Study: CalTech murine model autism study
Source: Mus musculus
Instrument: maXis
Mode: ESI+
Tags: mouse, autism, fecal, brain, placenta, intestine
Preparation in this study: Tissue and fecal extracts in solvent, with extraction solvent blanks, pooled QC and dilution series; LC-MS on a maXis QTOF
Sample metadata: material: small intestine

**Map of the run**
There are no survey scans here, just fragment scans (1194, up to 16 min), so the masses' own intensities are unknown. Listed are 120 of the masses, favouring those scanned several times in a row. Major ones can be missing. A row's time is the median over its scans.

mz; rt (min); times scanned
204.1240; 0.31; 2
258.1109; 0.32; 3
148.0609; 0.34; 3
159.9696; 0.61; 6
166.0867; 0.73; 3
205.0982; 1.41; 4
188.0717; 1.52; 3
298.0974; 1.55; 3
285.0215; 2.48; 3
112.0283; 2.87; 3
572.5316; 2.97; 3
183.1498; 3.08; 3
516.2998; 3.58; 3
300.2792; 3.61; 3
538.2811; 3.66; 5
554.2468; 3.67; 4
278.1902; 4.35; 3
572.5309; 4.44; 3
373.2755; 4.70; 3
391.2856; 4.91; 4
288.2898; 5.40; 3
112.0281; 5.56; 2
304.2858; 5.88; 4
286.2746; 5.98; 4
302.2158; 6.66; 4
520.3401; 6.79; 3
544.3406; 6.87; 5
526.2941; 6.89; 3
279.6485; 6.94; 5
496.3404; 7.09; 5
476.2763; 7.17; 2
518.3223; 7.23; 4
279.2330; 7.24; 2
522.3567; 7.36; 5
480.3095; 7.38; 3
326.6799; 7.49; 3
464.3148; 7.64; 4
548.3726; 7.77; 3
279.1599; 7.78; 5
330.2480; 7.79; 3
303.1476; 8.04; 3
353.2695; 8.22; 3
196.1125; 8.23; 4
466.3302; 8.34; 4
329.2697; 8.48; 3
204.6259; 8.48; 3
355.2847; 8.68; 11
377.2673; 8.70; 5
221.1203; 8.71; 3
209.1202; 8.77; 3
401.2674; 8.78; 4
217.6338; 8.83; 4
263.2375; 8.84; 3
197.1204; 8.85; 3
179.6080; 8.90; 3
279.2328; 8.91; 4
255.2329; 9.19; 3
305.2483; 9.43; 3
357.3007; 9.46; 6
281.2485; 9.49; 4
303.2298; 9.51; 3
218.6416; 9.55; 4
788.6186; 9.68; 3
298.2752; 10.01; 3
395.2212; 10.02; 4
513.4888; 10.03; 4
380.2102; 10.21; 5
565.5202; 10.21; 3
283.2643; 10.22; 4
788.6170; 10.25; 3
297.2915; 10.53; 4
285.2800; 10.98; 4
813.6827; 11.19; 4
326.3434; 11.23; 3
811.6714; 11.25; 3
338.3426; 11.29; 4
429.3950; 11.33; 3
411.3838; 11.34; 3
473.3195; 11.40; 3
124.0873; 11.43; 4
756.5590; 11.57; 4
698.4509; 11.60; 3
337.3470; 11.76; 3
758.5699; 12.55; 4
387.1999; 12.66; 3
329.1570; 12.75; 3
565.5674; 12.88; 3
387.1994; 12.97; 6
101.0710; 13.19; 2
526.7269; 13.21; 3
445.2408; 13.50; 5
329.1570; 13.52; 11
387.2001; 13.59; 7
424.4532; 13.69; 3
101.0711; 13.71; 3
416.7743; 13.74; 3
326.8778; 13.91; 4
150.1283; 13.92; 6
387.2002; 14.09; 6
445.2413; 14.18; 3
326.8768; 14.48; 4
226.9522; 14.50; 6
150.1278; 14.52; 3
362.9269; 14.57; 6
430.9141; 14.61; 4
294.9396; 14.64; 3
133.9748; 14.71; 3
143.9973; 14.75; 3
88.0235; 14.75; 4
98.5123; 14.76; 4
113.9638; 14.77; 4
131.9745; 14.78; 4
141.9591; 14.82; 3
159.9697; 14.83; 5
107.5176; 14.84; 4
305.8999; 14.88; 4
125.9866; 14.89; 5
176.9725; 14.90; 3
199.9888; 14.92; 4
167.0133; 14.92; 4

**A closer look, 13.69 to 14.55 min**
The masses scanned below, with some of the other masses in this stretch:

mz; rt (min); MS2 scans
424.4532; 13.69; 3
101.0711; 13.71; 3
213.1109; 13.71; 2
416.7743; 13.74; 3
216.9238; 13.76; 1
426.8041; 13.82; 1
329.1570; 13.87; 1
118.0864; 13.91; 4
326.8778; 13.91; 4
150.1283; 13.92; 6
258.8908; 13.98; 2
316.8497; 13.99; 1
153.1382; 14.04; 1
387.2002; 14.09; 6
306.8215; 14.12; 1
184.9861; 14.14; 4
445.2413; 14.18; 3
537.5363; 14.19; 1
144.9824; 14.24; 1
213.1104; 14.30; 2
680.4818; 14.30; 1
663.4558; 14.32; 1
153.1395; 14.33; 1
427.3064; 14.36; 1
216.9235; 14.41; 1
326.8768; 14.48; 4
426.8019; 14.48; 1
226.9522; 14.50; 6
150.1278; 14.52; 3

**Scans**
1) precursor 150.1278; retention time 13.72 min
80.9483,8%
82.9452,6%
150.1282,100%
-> Composition C10H16N+; not identified further.

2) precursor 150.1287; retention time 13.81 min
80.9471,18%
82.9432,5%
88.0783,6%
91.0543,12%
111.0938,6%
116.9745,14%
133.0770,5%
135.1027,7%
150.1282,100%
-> Tentative composition C10H16N+.

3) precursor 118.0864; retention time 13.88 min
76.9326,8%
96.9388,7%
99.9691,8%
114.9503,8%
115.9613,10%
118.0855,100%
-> Composition C5H12NO2+; not identified further.

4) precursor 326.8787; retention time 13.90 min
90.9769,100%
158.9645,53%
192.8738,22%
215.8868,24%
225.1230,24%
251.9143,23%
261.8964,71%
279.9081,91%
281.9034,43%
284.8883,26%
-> Likely inorganic or metal-containing ion. A better scan would help confirm this.

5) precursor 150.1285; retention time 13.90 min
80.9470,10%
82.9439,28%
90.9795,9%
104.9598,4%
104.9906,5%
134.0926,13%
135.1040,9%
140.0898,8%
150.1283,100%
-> Composition C10H16N+; not identified further. A better scan would help confirm this.

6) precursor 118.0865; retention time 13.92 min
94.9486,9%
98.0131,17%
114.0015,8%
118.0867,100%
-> Tentative composition C5H12NO2+.

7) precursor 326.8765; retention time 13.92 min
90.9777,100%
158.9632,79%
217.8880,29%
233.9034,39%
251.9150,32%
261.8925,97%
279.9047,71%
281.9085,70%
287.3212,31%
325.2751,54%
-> Likely inorganic or metal-containing ion. A better scan would help confirm this.

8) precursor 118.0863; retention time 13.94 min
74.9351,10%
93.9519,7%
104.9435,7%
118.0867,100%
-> Composition C5H12NO2+; not identified further.

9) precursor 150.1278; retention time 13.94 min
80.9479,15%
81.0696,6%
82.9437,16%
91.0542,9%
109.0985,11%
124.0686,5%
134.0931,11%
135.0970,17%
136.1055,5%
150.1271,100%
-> Composition C10H16N+; not identified further.

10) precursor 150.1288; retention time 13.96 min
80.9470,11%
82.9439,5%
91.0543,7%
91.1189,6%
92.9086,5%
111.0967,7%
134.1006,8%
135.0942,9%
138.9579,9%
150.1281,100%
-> Composition C10H16N+; not identified further. A better scan would help confirm this.

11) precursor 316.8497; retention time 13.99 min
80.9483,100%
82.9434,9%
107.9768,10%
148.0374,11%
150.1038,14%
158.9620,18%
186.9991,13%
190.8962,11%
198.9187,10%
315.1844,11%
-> Likely inorganic or metal-containing ion. A better scan would help confirm this.

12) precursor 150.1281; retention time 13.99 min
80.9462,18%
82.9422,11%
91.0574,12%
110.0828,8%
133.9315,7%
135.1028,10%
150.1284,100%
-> Composition C10H16N+; not identified further. A better scan would help confirm this.

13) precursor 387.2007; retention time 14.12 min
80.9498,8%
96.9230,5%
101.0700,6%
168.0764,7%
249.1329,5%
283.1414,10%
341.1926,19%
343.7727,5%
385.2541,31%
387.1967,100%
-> Losses from the precursor: CH2O2 to 341.1926. No formula scored well. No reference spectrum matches.

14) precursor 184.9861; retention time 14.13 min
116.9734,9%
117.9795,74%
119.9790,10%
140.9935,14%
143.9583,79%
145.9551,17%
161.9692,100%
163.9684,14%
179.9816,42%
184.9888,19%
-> Likely inorganic or metal-containing ion.

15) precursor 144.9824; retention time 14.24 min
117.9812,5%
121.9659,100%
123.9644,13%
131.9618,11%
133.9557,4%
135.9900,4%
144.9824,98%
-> Likely inorganic or metal-containing ion.

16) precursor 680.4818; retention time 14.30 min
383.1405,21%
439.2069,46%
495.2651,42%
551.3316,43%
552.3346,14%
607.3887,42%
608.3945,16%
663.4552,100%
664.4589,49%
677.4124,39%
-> [M+NH4]+ of C42H63O4P; probably Tris(2,4-di-tert-butylphenyl)phosphate, CC(C)(C)c1ccc(OP(=O)(Oc2ccc(C(C)(C)C)cc2C(C)(C)C)Oc2ccc(C(C)(C)C)cc2C(C)(C)C)c(C(C)(C)C)c1 or a near isomer. Class: Organic phosphoric acids and derivatives.
Annotated peaks:
- m/z 663.4552 C42H64O4P+
- m/z 607.3887 C38H56O4P+
- m/z 551.3316 C34H48O4P+
- m/z 495.2651 C30H40O4P+
- m/z 383.1405 C22H24O4P+
Possible structures for C42H63O4P [M+NH4]+ (probability):
- 0.39 Tris(2,4-di-tert-butylphenyl)phosphate, CC(C)(C)c1ccc(OP(=O)(Oc2ccc(C(C)(C)C)cc2C(C)(C)C)Oc2ccc(C(C)(C)C)cc2C(C)(C)C)c(C(C)(C)C)c1
- 0.61 not listed

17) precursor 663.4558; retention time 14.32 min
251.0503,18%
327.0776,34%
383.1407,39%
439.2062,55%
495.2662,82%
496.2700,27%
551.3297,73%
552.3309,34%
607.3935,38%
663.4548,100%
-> Comes out with scan 16, and the two masses fit one molecule, C42H63O4P, as [M+NH4]+ there and [M+H]+ here. [M+H]+, C42H63O4P, CC(C)(C)c1ccc(OP(=O)(Oc2ccc(C(C)(C)C)cc2C(C)(C)C)Oc2ccc(C(C)(C)C)cc2C(C)(C)C)c(C(C)(C)C)c1, Tris(2,4-di-tert-butylphenyl)phosphate [level 2]. Belongs to Organic acids and derivatives / Organic phosphoric acids and derivatives.
Annotated peaks:
- m/z 663.4548 precursor
- m/z 607.3935 C38H56O4P+
- m/z 551.3297 C34H48O4P+
- m/z 495.2662 C30H40O4P+
- m/z 383.1407 C22H24O4P+

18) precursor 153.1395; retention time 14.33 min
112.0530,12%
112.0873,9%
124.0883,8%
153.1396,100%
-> Tentative composition C9H17N2+. A better scan would help confirm this.

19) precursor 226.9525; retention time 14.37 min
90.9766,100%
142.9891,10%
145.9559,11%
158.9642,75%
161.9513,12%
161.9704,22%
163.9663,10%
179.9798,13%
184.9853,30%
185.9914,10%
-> Likely salt cluster ion. A better scan would help confirm this.

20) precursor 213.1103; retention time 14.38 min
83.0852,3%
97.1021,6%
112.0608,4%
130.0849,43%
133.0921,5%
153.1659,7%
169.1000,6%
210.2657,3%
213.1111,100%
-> No formula scored well. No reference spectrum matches.

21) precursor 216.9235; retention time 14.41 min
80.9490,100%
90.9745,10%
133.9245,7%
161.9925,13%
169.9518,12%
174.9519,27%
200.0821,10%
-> Likely salt cluster ion: C2H2O4ClNa4+. A better scan would help confirm this.

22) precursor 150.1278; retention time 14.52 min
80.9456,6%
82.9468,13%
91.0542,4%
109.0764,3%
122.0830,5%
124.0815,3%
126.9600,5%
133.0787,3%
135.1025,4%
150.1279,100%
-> Composition C10H16N+; not identified further. A better scan would help confirm this.

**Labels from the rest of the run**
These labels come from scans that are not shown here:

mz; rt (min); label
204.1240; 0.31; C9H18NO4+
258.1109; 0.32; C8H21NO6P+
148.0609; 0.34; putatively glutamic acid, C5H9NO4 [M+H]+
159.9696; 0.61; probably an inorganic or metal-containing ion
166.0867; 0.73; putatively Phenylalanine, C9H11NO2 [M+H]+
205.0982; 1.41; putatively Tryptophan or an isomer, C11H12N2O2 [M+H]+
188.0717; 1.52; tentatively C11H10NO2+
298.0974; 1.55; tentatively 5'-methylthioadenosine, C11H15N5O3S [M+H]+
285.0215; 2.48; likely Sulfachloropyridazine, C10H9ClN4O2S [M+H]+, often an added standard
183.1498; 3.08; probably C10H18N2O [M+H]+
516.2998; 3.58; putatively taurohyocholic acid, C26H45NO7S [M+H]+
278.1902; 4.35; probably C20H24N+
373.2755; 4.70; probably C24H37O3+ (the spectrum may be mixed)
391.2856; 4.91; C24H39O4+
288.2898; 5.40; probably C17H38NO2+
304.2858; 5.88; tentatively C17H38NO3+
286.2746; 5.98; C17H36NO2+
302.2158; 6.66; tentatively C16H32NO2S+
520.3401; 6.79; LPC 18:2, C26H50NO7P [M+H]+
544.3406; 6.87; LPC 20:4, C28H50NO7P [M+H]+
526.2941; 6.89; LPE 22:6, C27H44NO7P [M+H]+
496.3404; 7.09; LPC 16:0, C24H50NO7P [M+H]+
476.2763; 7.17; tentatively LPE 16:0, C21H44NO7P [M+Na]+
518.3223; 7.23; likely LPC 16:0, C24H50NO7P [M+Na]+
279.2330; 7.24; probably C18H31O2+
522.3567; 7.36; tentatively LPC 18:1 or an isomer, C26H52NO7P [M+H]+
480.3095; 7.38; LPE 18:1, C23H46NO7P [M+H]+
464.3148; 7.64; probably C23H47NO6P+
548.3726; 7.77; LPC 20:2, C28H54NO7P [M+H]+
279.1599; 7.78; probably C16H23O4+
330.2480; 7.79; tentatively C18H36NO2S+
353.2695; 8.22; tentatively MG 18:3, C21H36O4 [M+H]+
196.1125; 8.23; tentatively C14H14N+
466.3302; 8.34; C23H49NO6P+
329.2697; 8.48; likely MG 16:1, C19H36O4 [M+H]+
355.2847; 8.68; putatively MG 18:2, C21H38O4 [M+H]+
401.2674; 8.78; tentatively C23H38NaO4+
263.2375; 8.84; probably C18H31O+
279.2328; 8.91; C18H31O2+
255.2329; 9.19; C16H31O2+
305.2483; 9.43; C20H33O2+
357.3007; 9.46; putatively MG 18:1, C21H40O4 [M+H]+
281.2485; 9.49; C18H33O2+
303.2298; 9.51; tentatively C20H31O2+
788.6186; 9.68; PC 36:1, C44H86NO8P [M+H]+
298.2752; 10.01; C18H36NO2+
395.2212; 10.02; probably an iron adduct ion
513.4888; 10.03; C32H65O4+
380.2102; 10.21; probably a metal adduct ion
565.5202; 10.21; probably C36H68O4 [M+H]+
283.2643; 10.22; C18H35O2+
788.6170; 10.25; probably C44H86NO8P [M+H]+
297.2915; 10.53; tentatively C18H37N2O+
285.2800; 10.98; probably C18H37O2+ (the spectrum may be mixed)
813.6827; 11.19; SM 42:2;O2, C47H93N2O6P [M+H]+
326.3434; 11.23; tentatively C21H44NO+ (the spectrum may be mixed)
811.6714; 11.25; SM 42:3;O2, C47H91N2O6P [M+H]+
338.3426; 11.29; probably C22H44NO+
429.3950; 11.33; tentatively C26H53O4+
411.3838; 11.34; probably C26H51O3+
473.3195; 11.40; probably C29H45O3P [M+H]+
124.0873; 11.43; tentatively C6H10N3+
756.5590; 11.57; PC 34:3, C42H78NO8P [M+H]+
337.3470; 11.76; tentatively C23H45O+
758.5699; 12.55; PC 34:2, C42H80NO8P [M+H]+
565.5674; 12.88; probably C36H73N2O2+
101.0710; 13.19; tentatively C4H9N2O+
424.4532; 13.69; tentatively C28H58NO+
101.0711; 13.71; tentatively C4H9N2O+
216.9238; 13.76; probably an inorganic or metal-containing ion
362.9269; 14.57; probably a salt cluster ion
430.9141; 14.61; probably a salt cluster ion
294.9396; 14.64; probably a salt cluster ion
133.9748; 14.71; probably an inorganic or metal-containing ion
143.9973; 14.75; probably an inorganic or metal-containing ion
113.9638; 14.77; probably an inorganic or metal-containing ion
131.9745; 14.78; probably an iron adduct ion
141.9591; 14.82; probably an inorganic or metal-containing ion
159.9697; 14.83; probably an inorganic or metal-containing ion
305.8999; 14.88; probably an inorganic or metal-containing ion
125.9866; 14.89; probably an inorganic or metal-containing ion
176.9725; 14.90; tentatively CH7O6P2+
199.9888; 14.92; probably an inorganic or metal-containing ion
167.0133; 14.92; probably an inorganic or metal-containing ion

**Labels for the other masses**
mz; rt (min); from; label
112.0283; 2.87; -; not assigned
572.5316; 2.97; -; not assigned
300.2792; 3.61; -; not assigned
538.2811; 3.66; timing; probably [M+Na]+ of the molecule that gives 516.2998 (putatively taurohyocholic acid)
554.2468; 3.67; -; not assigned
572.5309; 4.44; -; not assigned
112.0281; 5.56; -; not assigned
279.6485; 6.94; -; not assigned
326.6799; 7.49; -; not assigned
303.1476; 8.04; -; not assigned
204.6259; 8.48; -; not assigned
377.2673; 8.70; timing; probably [M+Na]+ of the molecule that gives 355.2847 (putatively MG 18:2)
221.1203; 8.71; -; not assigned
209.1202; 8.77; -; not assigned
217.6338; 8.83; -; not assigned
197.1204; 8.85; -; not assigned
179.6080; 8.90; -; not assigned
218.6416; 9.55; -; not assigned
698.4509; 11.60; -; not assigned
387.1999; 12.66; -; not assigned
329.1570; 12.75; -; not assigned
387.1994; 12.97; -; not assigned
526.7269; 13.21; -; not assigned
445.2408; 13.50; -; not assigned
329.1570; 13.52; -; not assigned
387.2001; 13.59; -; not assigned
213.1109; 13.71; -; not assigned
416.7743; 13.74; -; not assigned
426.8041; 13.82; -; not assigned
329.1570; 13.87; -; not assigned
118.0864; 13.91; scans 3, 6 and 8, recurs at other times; probably C5H12NO2+ (perhaps background, or a peak's tail)
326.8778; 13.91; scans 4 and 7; probably an inorganic or metal-containing ion
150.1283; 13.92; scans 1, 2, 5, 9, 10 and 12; probably C10H16N+
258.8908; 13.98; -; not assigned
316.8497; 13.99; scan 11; probably an inorganic or metal-containing ion
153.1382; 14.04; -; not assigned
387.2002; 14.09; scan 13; not assigned
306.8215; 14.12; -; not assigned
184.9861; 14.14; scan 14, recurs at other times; probably an inorganic or metal-containing ion (perhaps background, or a peak's tail)
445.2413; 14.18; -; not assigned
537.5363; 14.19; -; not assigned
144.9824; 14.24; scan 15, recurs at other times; probably an inorganic or metal-containing ion (perhaps background, or a peak's tail)
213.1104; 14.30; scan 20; not assigned
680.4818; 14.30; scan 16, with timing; probably [M+NH4]+ of the molecule that gives 663.4558 (putatively Tris(2,4-di-tert-butylphenyl)phosphate), usually a lab contaminant
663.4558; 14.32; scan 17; putatively Tris(2,4-di-tert-butylphenyl)phosphate, C42H63O4P [M+H]+, usually a lab contaminant
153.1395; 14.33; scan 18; tentatively C9H17N2+
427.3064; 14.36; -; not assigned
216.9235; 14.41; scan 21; probably a salt cluster ion
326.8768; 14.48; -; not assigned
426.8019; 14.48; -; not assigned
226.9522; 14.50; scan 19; probably a salt cluster ion
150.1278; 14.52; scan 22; probably C10H16N+
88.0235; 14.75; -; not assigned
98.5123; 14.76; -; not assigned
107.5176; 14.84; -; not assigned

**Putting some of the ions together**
- At 3.58 min, 2 masses probably come from one molecule, putatively taurohyocholic acid (C26H45NO7S): 516.2998 [M+H]+ and 538.2811 [M+Na]+.
- At 8.68 min, 2 masses probably come from one molecule, putatively MG 18:2 (C21H38O4): 355.2847 [M+H]+ and 377.2673 [M+Na]+.
- At 14.32 min, 2 masses probably come from one molecule, putatively Tris(2,4-di-tert-butylphenyl)phosphate (C42H63O4P), usually a lab contaminant: 663.4558 [M+H]+ and 680.4818 [M+NH4]+.